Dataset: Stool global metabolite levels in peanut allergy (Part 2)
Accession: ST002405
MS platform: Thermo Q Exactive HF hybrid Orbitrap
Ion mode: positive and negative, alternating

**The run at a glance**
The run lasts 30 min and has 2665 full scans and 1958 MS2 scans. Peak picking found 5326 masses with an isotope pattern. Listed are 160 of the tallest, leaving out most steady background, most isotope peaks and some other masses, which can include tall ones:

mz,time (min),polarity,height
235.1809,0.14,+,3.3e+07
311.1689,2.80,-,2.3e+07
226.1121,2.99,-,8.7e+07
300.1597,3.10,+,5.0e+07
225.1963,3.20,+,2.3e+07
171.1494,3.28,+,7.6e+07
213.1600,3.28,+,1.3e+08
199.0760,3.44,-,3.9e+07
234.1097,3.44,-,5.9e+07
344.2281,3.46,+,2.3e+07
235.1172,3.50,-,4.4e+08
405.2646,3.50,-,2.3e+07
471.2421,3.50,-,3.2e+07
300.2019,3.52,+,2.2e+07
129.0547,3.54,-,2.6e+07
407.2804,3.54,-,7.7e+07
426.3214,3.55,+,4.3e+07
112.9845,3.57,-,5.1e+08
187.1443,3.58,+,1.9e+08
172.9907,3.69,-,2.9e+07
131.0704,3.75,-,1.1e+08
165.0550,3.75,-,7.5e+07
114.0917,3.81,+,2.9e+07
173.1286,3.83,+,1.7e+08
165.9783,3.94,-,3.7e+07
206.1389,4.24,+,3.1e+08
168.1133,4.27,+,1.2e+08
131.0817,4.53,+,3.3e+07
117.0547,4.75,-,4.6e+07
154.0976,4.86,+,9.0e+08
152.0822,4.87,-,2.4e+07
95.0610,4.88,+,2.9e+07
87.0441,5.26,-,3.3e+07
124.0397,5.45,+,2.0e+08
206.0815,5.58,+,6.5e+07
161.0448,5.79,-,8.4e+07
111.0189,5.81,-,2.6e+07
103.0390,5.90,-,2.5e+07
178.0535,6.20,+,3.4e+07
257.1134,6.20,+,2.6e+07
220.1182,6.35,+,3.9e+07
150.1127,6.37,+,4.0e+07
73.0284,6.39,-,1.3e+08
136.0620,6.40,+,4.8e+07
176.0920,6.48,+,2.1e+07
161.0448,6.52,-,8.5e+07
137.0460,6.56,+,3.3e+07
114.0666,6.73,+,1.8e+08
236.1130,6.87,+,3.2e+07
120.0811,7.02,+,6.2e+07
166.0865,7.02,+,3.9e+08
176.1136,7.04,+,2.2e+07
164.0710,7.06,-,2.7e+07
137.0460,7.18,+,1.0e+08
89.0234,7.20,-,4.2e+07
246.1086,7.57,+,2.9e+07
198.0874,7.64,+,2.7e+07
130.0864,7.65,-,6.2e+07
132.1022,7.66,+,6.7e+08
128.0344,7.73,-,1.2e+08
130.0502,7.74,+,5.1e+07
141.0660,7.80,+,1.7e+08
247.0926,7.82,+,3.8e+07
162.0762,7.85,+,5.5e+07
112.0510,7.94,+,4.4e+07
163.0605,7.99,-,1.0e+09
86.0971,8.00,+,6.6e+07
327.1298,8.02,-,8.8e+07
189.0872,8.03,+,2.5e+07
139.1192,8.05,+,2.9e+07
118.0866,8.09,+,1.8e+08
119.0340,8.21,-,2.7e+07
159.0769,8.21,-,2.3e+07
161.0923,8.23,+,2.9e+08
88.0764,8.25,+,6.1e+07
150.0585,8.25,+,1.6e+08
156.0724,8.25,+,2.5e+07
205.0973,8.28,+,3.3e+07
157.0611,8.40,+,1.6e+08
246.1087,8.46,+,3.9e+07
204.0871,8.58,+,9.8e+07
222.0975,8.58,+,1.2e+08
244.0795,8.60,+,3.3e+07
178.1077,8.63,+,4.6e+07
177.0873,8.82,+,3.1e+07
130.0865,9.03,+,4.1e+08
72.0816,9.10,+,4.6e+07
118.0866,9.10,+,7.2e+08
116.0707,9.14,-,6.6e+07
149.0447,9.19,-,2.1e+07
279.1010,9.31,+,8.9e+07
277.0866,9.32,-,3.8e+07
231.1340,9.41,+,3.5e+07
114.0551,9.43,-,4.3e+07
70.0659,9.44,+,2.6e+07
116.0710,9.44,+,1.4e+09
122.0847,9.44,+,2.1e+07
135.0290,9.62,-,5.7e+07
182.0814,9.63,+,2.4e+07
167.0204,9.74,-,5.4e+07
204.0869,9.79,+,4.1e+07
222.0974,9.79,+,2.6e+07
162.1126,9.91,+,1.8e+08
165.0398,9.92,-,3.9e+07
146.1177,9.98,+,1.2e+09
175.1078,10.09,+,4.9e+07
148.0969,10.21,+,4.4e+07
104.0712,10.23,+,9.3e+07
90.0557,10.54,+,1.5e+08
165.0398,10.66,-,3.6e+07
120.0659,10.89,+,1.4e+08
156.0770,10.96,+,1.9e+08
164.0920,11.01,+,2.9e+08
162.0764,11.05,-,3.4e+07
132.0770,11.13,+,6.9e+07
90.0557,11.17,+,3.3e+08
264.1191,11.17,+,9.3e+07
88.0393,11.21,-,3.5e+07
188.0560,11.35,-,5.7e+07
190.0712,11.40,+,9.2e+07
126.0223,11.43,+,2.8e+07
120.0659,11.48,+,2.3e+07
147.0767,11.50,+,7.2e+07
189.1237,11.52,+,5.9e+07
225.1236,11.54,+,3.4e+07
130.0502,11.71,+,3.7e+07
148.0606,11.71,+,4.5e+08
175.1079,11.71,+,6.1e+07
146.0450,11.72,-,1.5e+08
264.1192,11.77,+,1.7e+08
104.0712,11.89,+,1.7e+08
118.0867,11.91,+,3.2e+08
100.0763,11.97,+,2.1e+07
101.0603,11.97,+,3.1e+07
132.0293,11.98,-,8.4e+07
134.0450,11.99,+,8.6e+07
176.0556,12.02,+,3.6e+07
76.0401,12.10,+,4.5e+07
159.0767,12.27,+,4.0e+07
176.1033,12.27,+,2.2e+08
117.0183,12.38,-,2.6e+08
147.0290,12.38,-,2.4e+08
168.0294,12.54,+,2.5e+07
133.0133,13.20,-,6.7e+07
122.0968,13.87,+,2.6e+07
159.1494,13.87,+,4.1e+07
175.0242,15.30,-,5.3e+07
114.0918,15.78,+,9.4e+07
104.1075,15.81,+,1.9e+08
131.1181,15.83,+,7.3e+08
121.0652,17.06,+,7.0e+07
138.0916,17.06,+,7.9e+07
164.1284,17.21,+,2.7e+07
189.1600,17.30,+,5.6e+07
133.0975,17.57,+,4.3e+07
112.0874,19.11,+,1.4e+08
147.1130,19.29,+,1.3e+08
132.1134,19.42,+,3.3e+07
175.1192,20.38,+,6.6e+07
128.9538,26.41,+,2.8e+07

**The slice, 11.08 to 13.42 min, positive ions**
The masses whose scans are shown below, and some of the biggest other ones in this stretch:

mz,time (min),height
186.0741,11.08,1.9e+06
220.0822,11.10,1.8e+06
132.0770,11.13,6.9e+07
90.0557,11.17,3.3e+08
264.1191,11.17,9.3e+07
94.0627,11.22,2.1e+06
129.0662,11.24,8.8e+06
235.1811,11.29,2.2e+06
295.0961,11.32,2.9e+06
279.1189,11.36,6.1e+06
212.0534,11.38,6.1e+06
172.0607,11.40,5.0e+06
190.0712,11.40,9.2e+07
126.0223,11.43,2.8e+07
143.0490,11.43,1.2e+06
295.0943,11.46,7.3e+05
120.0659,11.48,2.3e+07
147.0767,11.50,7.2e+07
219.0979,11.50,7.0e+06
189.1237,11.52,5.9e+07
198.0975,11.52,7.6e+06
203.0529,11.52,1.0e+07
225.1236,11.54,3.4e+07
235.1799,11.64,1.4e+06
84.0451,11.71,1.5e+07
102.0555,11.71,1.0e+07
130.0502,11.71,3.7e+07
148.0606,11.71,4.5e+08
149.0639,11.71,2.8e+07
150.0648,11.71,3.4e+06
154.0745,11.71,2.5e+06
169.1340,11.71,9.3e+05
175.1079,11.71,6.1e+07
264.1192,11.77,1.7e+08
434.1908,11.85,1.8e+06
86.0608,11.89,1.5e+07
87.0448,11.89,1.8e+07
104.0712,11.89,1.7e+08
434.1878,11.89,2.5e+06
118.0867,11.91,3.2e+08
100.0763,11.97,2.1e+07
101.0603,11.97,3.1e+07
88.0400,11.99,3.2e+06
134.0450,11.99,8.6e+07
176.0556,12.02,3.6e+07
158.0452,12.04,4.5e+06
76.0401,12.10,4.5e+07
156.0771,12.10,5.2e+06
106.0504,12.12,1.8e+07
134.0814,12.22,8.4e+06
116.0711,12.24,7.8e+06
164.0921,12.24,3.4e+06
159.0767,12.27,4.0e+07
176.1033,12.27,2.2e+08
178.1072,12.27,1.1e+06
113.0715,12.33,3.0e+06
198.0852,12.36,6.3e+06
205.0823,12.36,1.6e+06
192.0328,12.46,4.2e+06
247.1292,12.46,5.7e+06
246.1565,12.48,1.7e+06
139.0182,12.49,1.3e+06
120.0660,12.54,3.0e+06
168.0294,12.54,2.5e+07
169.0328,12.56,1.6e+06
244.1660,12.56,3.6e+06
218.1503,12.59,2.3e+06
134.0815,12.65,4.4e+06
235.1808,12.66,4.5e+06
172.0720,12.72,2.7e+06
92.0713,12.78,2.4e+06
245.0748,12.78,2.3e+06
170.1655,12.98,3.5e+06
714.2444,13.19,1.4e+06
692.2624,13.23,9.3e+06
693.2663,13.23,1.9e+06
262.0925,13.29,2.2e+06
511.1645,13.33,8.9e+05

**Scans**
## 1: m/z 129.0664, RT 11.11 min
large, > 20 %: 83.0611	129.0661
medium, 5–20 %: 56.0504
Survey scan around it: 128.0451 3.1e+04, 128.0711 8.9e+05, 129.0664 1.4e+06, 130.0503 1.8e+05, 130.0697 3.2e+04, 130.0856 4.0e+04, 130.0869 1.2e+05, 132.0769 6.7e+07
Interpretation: Likely formula C5H8N2O2 ([M+H]+, ion C5H9N2O2+).
Assigned peaks:
- m/z 129.0661 C5H9N2O2+ (precursor)
- m/z 83.0611 C4H7N2+ (loss of CH2O2)
- m/z 56.0504 C3H6N+ (loss of C2H3NO2)

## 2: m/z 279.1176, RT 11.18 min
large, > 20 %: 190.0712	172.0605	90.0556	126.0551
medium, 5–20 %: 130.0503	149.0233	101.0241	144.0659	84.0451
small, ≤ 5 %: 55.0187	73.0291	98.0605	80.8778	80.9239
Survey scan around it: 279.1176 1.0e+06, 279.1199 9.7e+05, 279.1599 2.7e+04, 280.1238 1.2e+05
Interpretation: Best ion formula, uncertain: C10H19N2O7+. The spectrum may be mixed.
Assigned peaks:
- m/z 190.0712 C7H12NO5+ (loss of C3H7NO2)
- m/z 172.0605 C7H10NO4+
- m/z 149.0233 C8H5O3+
- m/z 144.0659 C6H10NO3+
- m/z 130.0503 C5H8NO3+
- m/z 126.0551 C6H8NO2+
- m/z 101.0241 C4H5O3+
- m/z 90.0556 C3H8NO2+
- m/z 84.0451 C4H6NO+
- m/z 73.0291 C3H5O2+
- m/z 55.0187 C3H3O+

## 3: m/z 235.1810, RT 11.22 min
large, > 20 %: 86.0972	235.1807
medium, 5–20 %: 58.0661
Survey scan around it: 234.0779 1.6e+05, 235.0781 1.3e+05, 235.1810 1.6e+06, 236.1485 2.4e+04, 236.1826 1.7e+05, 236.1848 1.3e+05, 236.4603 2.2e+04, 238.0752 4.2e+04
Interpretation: Likely formula C14H22N2O ([M+H]+, ion C14H23N2O+).
Assigned peaks:
- m/z 235.1807 C14H23N2O+ (precursor)
- m/z 86.0972 C5H12N+
- m/z 58.0661 C3H8N+

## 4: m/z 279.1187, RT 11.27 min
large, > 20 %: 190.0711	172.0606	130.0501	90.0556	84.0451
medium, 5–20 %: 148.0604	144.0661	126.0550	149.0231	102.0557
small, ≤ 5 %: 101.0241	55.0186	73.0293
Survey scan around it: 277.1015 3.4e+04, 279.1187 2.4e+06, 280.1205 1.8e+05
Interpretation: Best ion formula, uncertain: C10H19N2O7+.
Assigned peaks:
- m/z 190.0711 C7H12NO5+ (loss of C3H7NO2)
- m/z 172.0606 C7H10NO4+
- m/z 149.0231 C8H5O3+
- m/z 148.0604 C5H10NO4+
- m/z 144.0661 C6H10NO3+
- m/z 130.0501 C5H8NO3+
- m/z 126.0550 C6H8NO2+
- m/z 102.0557 C4H8NO2+
- m/z 101.0241 C4H5O3+
- m/z 90.0556 C3H8NO2+
- m/z 84.0451 C4H6NO+

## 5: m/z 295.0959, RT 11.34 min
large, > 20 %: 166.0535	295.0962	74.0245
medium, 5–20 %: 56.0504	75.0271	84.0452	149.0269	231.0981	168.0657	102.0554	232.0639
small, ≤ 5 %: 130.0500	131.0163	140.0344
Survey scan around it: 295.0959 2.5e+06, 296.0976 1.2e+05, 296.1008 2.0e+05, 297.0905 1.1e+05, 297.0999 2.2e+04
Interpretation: Tentatively gamma-Glutamyl-methionine sulfoxide, C[S+]([O-])CCC(NC(=O)CCC(N)C(=O)O)C(=O)O (C10H18N2O6S, [M+H]+). Likely class: Carboxylic acids and derivatives.
Ranked candidates for C10H18N2O6S [M+H]+:
- 0.55 gamma-Glutamyl-methionine sulfoxide, C[S+]([O-])CCC(NC(=O)CCC(N)C(=O)O)C(=O)O
- 0.04 C[S+]([O-])CCC(NC(=O)C(N)CCC(=O)O)C(=O)O
- 0.41 other
Assigned peaks:
- m/z 295.0962 C10H19N2O6S+ (precursor)
- m/z 232.0639 C9H14NO4S+ (loss of CH5NO2)
- m/z 231.0981 C9H15N2O5+ (loss of CH4OS)
- m/z 168.0657 C8H10NO3+
- m/z 166.0535 C5H12NO3S+
- m/z 149.0269 C5H9O3S+
- m/z 102.0554 C4H8NO2+
- m/z 84.0452 C4H6NO+
- m/z 75.0271 C3H7S+
- m/z 74.0245 C2H4NO2+
- m/z 56.0504 C3H6N+

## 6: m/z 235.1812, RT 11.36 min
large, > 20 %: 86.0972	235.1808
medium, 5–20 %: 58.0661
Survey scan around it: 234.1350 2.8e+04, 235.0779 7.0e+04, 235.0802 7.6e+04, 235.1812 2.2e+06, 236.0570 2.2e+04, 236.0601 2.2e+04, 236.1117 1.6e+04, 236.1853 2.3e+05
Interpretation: Likely formula C14H22N2O ([M+H]+, ion C14H23N2O+).
Assigned peaks:
- m/z 235.1808 C14H23N2O+ (precursor)
- m/z 86.0972 C5H12N+
- m/z 58.0661 C3H8N+

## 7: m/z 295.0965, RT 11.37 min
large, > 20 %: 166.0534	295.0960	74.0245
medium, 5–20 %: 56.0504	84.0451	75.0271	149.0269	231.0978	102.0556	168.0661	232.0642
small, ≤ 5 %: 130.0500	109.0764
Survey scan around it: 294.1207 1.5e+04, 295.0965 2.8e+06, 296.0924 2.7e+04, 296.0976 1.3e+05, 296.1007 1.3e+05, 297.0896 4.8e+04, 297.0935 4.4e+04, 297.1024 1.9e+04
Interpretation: Tentatively gamma-Glutamyl-methionine sulfoxide, C[S+]([O-])CCC(NC(=O)CCC(N)C(=O)O)C(=O)O (C10H18N2O6S, [M+H]+).
Ranked candidates for C10H18N2O6S [M+H]+:
- 0.55 gamma-Glutamyl-methionine sulfoxide, C[S+]([O-])CCC(NC(=O)CCC(N)C(=O)O)C(=O)O
- 0.04 C[S+]([O-])CCC(NC(=O)C(N)CCC(=O)O)C(=O)O
- 0.41 other
Assigned peaks:
- m/z 295.0960 C10H19N2O6S+ (precursor)
- m/z 232.0642 C9H14NO4S+ (loss of CH5NO2)
- m/z 231.0978 C9H15N2O5+ (loss of CH4OS)
- m/z 168.0661 C8H10NO3+
- m/z 166.0534 C5H12NO3S+
- m/z 149.0269 C5H9O3S+
- m/z 102.0556 C4H8NO2+
- m/z 84.0451 C4H6NO+
- m/z 75.0271 C3H7S+
- m/z 74.0245 C2H4NO2+
- m/z 56.0504 C3H6N+

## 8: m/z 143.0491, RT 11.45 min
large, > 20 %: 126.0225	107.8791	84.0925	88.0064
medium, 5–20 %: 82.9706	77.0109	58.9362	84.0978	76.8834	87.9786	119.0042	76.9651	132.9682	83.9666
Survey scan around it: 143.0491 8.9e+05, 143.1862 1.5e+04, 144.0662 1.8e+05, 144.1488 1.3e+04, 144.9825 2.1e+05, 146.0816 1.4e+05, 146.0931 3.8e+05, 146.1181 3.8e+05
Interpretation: Mass differences fit NH3 to 126.0225.

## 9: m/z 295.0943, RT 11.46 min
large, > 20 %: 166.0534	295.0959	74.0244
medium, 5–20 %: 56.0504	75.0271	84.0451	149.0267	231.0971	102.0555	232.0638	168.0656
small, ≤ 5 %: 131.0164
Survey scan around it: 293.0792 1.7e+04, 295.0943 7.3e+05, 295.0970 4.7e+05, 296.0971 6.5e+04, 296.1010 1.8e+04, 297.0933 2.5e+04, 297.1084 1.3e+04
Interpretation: Likely formula C10H18N2O6S ([M+H]+, ion C10H19N2O6S+).
Ranked candidates for C10H18N2O6S [M+H]+:
- 0.16 C[S+]([O-])CCC(NC(=O)C(N)CCC(=O)O)C(=O)O
- 0.12 gamma-Glutamyl-methionine sulfoxide, C[S+]([O-])CCC(NC(=O)CCC(N)C(=O)O)C(=O)O
- 0.72 other
Assigned peaks:
- m/z 295.0959 C10H19N2O6S+ (precursor)
- m/z 232.0638 C9H14NO4S+ (loss of CH5NO2)
- m/z 231.0971 C9H15N2O5+ (loss of CH4OS)
- m/z 168.0656 C8H10NO3+
- m/z 166.0534 C5H12NO3S+
- m/z 149.0267 C5H9O3S+
- m/z 102.0555 C4H8NO2+
- m/z 84.0451 C4H6NO+
- m/z 75.0271 C3H7S+
- m/z 74.0244 C2H4NO2+
- m/z 56.0504 C3H6N+

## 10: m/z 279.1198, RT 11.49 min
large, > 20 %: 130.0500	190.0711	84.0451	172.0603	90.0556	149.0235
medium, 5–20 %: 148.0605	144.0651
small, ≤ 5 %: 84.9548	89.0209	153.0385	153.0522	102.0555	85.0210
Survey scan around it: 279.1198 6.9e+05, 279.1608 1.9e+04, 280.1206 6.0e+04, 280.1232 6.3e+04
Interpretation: Best ion formula, uncertain: C10H19N2O7+.
Assigned peaks:
- m/z 190.0711 C7H12NO5+ (loss of C3H7NO2)
- m/z 172.0603 C7H10NO4+
- m/z 149.0235 C8H5O3+
- m/z 148.0605 C5H10NO4+
- m/z 144.0651 C6H10NO3+
- m/z 130.0500 C5H8NO3+
- m/z 102.0555 C4H8NO2+
- m/z 90.0556 C3H8NO2+
- m/z 84.0451 C4H6NO+

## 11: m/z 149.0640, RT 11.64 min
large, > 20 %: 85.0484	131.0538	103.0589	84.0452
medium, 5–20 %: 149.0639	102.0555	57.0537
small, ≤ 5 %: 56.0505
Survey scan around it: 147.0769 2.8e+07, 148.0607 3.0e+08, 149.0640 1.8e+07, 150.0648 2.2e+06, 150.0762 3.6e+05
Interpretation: Ion formula C5H10NO4+; adduct and structure open. What was isolated is the M+1 isotope of that ion.

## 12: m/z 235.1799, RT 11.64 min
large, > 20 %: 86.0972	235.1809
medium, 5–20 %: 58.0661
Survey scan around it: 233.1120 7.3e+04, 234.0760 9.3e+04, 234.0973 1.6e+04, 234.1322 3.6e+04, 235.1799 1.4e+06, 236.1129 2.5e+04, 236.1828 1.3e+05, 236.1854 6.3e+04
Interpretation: Likely formula C14H22N2O ([M+H]+, ion C14H23N2O+).
Assigned peaks:
- m/z 235.1809 C14H23N2O+ (precursor)
- m/z 86.0972 C5H12N+
- m/z 58.0661 C3H8N+

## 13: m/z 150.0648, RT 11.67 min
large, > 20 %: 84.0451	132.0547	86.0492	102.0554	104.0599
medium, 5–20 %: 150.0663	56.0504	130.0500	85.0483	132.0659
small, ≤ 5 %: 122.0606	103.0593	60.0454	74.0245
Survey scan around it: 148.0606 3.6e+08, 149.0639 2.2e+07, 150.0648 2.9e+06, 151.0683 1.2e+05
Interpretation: Mass differences fit H2O to 132.0547, CH2O2 to 104.0599, CH2O2 + H2O to 86.0492. Fragments with one fitting formula: 102.0554 C4H8NO2+, 84.0451 C4H6NO+, 56.0504 C3H6N+. Possible markers: 84.0451 (glutamate or glutamine fragment).

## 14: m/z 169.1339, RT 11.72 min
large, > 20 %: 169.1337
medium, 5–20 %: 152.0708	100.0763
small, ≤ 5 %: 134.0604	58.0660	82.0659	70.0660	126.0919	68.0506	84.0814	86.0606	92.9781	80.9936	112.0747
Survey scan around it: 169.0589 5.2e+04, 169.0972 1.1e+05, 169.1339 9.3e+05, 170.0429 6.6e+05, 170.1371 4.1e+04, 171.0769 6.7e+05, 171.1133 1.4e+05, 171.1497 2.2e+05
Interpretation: Best ion formula, uncertain: C9H17N2O+.
Assigned peaks:
- m/z 169.1337 C9H17N2O+ (precursor)
- m/z 126.0919 C7H12NO+ (loss of C2H5N)
- m/z 100.0763 C5H10NO+ (loss of C4H7N)
- m/z 86.0606 C4H8NO+ (loss of C5H9N)
- m/z 84.0814 C5H10N+ (loss of C4H7NO)
- m/z 82.0659 C5H8N+ (loss of C4H9NO)
- m/z 70.0660 C4H8N+ (loss of C5H9NO)
- m/z 58.0660 C3H8N+

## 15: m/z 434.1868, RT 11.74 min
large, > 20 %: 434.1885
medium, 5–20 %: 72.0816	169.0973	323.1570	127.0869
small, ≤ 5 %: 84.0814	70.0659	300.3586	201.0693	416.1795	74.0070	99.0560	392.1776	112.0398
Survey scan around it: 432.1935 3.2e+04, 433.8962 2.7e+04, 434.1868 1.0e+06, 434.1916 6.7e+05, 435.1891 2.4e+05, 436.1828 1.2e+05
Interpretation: Likely formula C17H31N5O4S2 ([M+H]+, ion C17H32N5O4S2+).
Assigned peaks:
- m/z 434.1885 C17H32N5O4S2+ (precursor)
- m/z 416.1795 C17H30N5O3S2+ (loss of H2O)
- m/z 392.1776 C15H30N5O3S2+ (loss of C2H2O)
- m/z 323.1570 C12H27N4O2S2+
- m/z 169.0973 C8H13N2O2+
- m/z 127.0869 C6H11N2O+
- m/z 112.0398 C5H6NO2+
- m/z 99.0560 C4H7N2O+
- m/z 84.0814 C5H10N+
- m/z 74.0070 C2H4NS+
- m/z 72.0816 C4H10N+
- m/z 70.0659 C4H8N+

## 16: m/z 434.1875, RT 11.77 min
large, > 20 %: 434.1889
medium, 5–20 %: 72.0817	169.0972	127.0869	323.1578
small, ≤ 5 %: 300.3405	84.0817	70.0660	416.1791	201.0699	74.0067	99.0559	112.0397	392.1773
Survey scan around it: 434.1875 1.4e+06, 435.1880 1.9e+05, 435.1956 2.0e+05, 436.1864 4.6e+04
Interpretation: Likely formula C17H31N5O4S2 ([M+H]+, ion C17H32N5O4S2+).
Assigned peaks:
- m/z 434.1889 C17H32N5O4S2+ (precursor)
- m/z 416.1791 C17H30N5O3S2+ (loss of H2O)
- m/z 392.1773 C15H30N5O3S2+ (loss of C2H2O)
- m/z 323.1578 C12H27N4O2S2+
- m/z 169.0972 C8H13N2O2+
- m/z 127.0869 C6H11N2O+
- m/z 112.0397 C5H6NO2+
- m/z 99.0559 C4H7N2O+
- m/z 84.0817 C5H10N+
- m/z 74.0067 C2H4NS+
- m/z 72.0817 C4H10N+
- m/z 70.0660 C4H8N+

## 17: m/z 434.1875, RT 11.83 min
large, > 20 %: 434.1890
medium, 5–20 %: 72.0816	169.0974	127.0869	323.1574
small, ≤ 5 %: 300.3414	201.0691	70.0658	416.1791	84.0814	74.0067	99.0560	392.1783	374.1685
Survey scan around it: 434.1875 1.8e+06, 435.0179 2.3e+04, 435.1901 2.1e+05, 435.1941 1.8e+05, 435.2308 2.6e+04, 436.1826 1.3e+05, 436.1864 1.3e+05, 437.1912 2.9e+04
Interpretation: Likely formula C17H31N5O4S2 ([M+H]+, ion C17H32N5O4S2+). Likely class: Carboxylic acids and derivatives.
Assigned peaks:
- m/z 434.1890 C17H32N5O4S2+ (precursor)
- m/z 416.1791 C17H30N5O3S2+ (loss of H2O)
- m/z 392.1783 C15H30N5O3S2+ (loss of C2H2O)
- m/z 374.1685 C15H28N5O2S2+ (loss of C2H4O2)
- m/z 323.1574 C12H27N4O2S2+
- m/z 169.0974 C8H13N2O2+
- m/z 127.0869 C6H11N2O+
- m/z 99.0560 C4H7N2O+
- m/z 84.0814 C5H10N+
- m/z 74.0067 C2H4NS+
- m/z 72.0816 C4H10N+
- m/z 70.0658 C4H8N+

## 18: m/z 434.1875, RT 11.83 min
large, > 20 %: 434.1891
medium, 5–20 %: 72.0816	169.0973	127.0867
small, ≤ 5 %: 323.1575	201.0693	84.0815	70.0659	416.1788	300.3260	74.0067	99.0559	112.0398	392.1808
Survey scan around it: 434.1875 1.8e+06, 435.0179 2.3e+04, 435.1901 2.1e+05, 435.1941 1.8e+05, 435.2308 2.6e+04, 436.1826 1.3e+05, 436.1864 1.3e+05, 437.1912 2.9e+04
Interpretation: Likely formula C17H31N5O4S2 ([M+H]+, ion C17H32N5O4S2+). Likely class: Carboxylic acids and derivatives.
Assigned peaks:
- m/z 434.1891 C17H32N5O4S2+ (precursor)
- m/z 416.1788 C17H30N5O3S2+ (loss of H2O)
- m/z 323.1575 C12H27N4O2S2+
- m/z 169.0973 C8H13N2O2+
- m/z 127.0867 C6H11N2O+
- m/z 112.0398 C5H6NO2+
- m/z 99.0559 C4H7N2O+
- m/z 84.0815 C5H10N+
- m/z 74.0067 C2H4NS+
- m/z 72.0816 C4H10N+
- m/z 70.0659 C4H8N+

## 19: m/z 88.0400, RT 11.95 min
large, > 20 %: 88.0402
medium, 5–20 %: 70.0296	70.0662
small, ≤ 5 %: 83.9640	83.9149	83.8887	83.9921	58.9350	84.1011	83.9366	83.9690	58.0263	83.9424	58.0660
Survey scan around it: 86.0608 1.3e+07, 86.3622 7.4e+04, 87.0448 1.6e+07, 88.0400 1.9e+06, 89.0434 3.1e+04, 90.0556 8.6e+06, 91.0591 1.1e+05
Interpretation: Mass differences fit H2O to 70.0296. Fragments with one fitting formula: 70.0296 C3H4NO+.

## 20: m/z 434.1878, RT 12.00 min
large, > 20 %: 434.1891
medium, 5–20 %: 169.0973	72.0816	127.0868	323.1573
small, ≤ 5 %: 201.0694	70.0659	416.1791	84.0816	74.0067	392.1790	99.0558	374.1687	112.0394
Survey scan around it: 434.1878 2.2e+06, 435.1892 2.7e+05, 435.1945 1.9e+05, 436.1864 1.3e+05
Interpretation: Likely formula C17H31N5O4S2 ([M+H]+, ion C17H32N5O4S2+). Likely class: Carboxylic acids and derivatives.
Assigned peaks:
- m/z 434.1891 C17H32N5O4S2+ (precursor)
- m/z 416.1791 C17H30N5O3S2+ (loss of H2O)
- m/z 392.1790 C15H30N5O3S2+ (loss of C2H2O)
- m/z 374.1687 C15H28N5O2S2+ (loss of C2H4O2)
- m/z 323.1573 C12H27N4O2S2+
- m/z 169.0973 C8H13N2O2+
- m/z 127.0868 C6H11N2O+
- m/z 112.0394 C5H6NO2+
- m/z 99.0558 C4H7N2O+
- m/z 84.0816 C5H10N+
- m/z 74.0067 C2H4NS+
- m/z 72.0816 C4H10N+
- m/z 70.0659 C4H8N+

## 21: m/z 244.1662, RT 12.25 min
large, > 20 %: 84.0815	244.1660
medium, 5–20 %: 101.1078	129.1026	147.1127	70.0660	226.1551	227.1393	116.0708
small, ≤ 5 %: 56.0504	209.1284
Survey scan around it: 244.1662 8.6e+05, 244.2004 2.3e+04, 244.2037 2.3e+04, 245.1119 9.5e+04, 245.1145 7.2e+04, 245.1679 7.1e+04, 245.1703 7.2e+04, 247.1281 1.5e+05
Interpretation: Formula C11H21N3O3, ion [M+H]+. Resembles Lysylproline (NCCCCC(N)C(=O)N1CCCC1C(=O)O) but not peak for peak; possibly an isomer.
Assigned peaks:
- m/z 244.1660 C11H22N3O3+ (precursor)
- m/z 227.1393 C11H19N2O3+ (loss of NH3)
- m/z 226.1551 C11H20N3O2+ (loss of H2O)
- m/z 209.1284 C11H17N2O2+ (loss of H2O + NH3)
- m/z 147.1127 C6H15N2O2+ (loss of C5H7NO)
- m/z 129.1026 C6H13N2O+
- m/z 116.0708 C5H10NO2+
- m/z 101.1078 C5H13N2+
- m/z 84.0815 C5H10N+
- m/z 70.0660 C4H8N+
- m/z 56.0504 C3H6N+

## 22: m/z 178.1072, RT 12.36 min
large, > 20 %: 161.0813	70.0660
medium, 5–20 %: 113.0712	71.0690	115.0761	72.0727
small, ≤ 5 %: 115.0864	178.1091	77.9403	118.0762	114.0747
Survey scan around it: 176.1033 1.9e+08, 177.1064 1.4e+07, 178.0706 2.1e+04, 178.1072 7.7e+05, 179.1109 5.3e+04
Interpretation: Likely formula C7H15NO4 ([M+H]+, ion C7H16NO4+).
Assigned peaks:
- m/z 178.1091 C7H16NO4+ (precursor)
- m/z 161.0813 C7H13O4+ (loss of NH3)
- m/z 115.0761 C6H11O2+ (loss of CH5NO2)
- m/z 70.0660 C4H8N+

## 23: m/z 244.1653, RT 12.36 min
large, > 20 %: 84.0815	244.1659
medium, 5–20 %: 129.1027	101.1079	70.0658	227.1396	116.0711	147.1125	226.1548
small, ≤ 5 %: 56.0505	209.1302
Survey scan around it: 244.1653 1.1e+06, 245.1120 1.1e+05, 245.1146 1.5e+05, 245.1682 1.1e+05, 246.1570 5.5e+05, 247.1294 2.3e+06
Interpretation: [M+H]+ of C11H21N3O3. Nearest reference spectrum Lysylproline, NCCCCC(N)C(=O)N1CCCC1C(=O)O; the fit is partial, so an isomer is as likely.
Assigned peaks:
- m/z 244.1659 C11H22N3O3+ (precursor)
- m/z 227.1396 C11H19N2O3+ (loss of NH3)
- m/z 226.1548 C11H20N3O2+ (loss of H2O)
- m/z 147.1125 C6H15N2O2+ (loss of C5H7NO)
- m/z 129.1027 C6H13N2O+
- m/z 116.0711 C5H10NO2+
- m/z 101.1079 C5H13N2+
- m/z 84.0815 C5H10N+
- m/z 70.0658 C4H8N+
- m/z 56.0505 C3H6N+

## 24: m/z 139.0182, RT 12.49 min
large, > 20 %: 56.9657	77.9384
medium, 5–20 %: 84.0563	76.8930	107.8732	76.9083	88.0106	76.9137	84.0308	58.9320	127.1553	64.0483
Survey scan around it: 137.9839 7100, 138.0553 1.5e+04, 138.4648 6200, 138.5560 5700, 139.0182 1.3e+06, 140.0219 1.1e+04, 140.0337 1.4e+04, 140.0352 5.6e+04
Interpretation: Likely inorganic or metal-containing ion.

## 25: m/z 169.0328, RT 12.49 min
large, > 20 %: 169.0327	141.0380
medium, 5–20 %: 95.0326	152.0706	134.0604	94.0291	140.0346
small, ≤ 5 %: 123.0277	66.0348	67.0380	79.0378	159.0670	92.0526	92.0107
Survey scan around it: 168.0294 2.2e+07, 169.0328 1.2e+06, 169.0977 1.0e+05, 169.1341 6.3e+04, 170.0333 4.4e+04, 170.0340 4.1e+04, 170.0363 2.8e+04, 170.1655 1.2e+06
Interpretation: Ion formula C7H6NO4+; adduct and structure open. What was isolated is the M+1 isotope of that ion.

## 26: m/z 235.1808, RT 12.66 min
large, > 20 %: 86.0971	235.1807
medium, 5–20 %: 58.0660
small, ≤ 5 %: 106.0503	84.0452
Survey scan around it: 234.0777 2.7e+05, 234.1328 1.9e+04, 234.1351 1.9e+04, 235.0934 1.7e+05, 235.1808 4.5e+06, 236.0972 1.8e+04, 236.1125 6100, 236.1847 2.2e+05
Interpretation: Likely formula C14H22N2O ([M+H]+, ion C14H23N2O+).
Assigned peaks:
- m/z 235.1807 C14H23N2O+ (precursor)
- m/z 86.0971 C5H12N+
- m/z 58.0660 C3H8N+

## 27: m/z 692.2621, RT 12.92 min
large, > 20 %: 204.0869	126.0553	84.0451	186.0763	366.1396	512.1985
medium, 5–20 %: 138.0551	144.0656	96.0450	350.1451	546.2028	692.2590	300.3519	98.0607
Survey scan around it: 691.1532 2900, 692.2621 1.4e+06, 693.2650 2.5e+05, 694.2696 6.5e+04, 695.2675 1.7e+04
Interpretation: Tentatively alpha-Galp-(1->4)-[alpha-Fucp-(1->2)]-Galp-(1->4)-GlcpNAc, CC(=O)NC1C(O)OC(CO)C(OC2OC(CO)C(OC3OC(CO)C(O)C(O)C3O)C(O)C2OC2OC(C)C(O)C(O)C2O)C1O or a related isomer (C26H45NO20, [M+H]+).
Assigned peaks:
- m/z 692.2590 C26H46NO20+ (precursor)
- m/z 546.2028 C20H36NO16+
- m/z 512.1985 C20H34NO14+
- m/z 366.1396 C14H24NO10+
- m/z 350.1451 C14H24NO9+
- m/z 204.0869 C8H14NO5+
- m/z 186.0763 C8H12NO4+
- m/z 144.0656 C6H10NO3+
- m/z 138.0551 C7H8NO2+
- m/z 126.0553 C6H8NO2+
- m/z 98.0607 C5H8NO+
- m/z 96.0450 C5H6NO+
- m/z 84.0451 C4H6NO+

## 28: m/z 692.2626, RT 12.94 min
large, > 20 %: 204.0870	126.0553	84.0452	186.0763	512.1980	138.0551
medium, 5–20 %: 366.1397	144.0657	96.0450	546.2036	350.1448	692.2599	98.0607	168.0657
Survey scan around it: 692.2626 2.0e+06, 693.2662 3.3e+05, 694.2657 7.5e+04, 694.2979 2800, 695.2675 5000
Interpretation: Tentatively alpha-Galp-(1->4)-[alpha-Fucp-(1->2)]-Galp-(1->4)-GlcpNAc, CC(=O)NC1C(O)OC(CO)C(OC2OC(CO)C(OC3OC(CO)C(O)C(O)C3O)C(O)C2OC2OC(C)C(O)C(O)C2O)C1O or a related isomer (C26H45NO20, [M+H]+).
Assigned peaks:
- m/z 692.2599 C26H46NO20+ (precursor)
- m/z 546.2036 C20H36NO16+
- m/z 512.1980 C20H34NO14+
- m/z 366.1397 C14H24NO10+
- m/z 350.1448 C14H24NO9+
- m/z 204.0870 C8H14NO5+
- m/z 186.0763 C8H12NO4+
- m/z 168.0657 C8H10NO3+
- m/z 144.0657 C6H10NO3+
- m/z 138.0551 C7H8NO2+
- m/z 126.0553 C6H8NO2+
- m/z 98.0607 C5H8NO+
- m/z 96.0450 C5H6NO+
- m/z 84.0452 C4H6NO+

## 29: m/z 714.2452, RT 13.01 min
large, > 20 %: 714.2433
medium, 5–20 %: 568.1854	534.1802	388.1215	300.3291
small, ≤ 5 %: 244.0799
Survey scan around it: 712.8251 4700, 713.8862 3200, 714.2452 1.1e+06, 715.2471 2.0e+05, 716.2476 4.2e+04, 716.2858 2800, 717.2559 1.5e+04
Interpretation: Appears at about the same time as scan 27, and the two masses fit one molecule, C26H45NO20, as [M+H]+ there and [M+Na]+ here. Without that clue: Tentatively alpha-Fucp-(1->4)-[beta-Galp-(1->3)]-GlcpNAc-(1->2)-Manp, CC(=O)NC1C(OC2C(O)OC(CO)C(O)C2O)OC(CO)C(OC2OC(C)C(O)C(O)C2O)C1OC1OC(CO)C(O)C(O)C1O or a related isomer (C26H45NO20, [M+Na]+). Likely class: Organooxygen compounds.
Assigned peaks:
- m/z 714.2433 C26H45NNaO20+ (precursor)
- m/z 568.1854 C20H35NNaO16+
- m/z 534.1802 C20H33NNaO14+
- m/z 388.1215 C14H23NNaO10+
- m/z 244.0799 C8H15NNaO6+

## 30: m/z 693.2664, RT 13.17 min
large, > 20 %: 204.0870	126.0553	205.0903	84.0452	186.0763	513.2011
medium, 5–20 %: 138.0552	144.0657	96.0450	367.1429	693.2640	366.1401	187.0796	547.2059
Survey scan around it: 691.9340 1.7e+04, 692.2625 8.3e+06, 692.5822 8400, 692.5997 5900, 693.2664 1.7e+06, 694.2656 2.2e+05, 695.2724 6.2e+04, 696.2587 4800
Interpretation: Mass differences fit C6H10O4 to 547.2059, C6H12O6 to 513.2011. Fragments with one fitting formula: 144.0657 C6H10NO3+, 96.0450 C5H6NO+, 84.0452 C4H6NO+. Possible markers: 84.0452 (glutamate or glutamine fragment).

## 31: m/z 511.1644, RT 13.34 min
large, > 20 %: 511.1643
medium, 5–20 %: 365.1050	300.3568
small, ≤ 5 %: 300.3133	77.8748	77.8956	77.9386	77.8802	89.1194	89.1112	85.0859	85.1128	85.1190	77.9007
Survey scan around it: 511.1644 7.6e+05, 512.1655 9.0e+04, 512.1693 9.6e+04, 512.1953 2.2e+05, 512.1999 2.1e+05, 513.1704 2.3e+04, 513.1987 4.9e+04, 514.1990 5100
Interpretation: Ion formula C18H32NaO15+; adduct and structure open. A better scan would help confirm this.
Assigned peaks:
- m/z 511.1643 C18H32NaO15+ (precursor)
- m/z 365.1050 C12H22NaO11+

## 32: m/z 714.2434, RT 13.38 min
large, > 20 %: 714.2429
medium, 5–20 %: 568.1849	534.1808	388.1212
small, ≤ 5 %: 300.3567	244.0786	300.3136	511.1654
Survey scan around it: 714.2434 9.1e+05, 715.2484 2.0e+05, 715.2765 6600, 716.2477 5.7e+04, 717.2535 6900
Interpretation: This mass peaks at the same time as that of scan 27, and the two masses fit one molecule, C26H45NO20, as [M+H]+ there and [M+Na]+ here. From this scan alone: Tentatively alpha-Galp-(1->3)-Galp-(1->4)-[alpha-Fucp-(1->3)]-GlcpNAc, CC(=O)NC1C(O)OC(CO)C(OC2OC(CO)C(O)C(OC3OC(CO)C(O)C(O)C3O)C2O)C1OC1OC(C)C(O)C(O)C1O or a related isomer (C26H45NO20, [M+Na]+).
Assigned peaks:
- m/z 714.2429 C26H45NNaO20+ (precursor)
- m/z 568.1849 C20H35NNaO16+
- m/z 534.1808 C20H33NNaO14+
- m/z 388.1212 C14H23NNaO10+
- m/z 244.0786 C8H15NNaO6+

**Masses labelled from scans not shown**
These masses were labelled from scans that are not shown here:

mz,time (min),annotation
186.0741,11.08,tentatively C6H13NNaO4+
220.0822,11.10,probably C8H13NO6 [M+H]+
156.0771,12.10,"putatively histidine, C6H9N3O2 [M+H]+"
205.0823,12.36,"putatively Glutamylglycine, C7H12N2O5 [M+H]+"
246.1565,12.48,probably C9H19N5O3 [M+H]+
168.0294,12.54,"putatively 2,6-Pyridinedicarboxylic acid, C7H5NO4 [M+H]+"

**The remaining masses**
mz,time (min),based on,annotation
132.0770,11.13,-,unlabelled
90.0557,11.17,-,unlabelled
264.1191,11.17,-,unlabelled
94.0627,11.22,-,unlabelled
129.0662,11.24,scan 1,probably C5H8N2O2 [M+H]+
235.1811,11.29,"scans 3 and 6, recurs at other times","probably C14H22N2O [M+H]+ (perhaps background, or a peak's tail)"
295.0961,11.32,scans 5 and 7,"tentatively gamma-Glutamyl-methionine sulfoxide, C10H18N2O6S [M+H]+"
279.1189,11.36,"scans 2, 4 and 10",tentatively C10H19N2O7+ (the spectrum may be mixed)
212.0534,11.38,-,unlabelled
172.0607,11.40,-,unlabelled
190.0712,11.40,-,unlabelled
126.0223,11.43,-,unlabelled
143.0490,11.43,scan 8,unlabelled
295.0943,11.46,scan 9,probably C10H18N2O6S [M+H]+
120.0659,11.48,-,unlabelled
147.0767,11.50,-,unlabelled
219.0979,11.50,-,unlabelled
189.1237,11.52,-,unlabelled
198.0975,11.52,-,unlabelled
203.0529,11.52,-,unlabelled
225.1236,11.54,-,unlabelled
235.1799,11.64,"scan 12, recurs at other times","probably C14H22N2O [M+H]+ (perhaps background, or a peak's tail)"
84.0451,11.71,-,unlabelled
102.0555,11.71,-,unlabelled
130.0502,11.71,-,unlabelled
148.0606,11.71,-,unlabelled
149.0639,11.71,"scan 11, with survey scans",probably an isotope peak of 148.0606
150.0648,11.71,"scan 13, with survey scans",probably an isotope peak of 148.0606
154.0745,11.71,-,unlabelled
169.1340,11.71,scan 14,tentatively C9H17N2O+
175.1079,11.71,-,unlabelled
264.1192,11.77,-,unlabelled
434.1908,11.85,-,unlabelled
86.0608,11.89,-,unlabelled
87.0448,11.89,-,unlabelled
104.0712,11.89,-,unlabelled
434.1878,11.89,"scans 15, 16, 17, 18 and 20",probably C17H31N5O4S2 [M+H]+
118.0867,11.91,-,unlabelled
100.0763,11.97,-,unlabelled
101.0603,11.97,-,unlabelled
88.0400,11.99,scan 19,unlabelled
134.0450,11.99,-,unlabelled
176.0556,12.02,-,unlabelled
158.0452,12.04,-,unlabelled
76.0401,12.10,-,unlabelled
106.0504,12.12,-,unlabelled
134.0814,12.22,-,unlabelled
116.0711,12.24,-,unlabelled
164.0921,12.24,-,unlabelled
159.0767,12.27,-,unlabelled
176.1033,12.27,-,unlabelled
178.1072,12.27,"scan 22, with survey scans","probably an isotope peak of 176.1033, and not the ion that its scan alone suggests"
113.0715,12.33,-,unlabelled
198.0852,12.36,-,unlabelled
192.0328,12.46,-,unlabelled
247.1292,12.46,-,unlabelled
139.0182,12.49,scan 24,probably an inorganic or metal-containing ion
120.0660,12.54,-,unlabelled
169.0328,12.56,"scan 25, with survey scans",probably an isotope peak of 168.0294
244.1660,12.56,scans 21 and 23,"tentatively Lysylproline or an isomer, C11H21N3O3 [M+H]+"
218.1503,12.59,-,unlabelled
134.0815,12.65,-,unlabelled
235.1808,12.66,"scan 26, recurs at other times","probably C14H22N2O [M+H]+ (perhaps background, or a peak's tail)"
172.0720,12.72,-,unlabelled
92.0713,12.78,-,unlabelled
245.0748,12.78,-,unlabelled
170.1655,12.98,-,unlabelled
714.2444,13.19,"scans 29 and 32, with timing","tentatively alpha-Fucp-(1->4)-[beta-Galp-(1->3)]-GlcpNAc-(1->2)-Manp or an isomer, C26H45NO20 [M+Na]+, though it may just be [M+Na]+ of the molecule that gives 692.2624 (C26H45NO20)"
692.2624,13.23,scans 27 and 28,"tentatively alpha-Galp-(1->4)-[alpha-Fucp-(1->2)]-Galp-(1->4)-GlcpNAc or an isomer, C26H45NO20 [M+H]+"
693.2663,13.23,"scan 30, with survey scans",probably an isotope peak of 692.2624
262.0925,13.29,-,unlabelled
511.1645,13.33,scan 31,probably C18H32NaO15+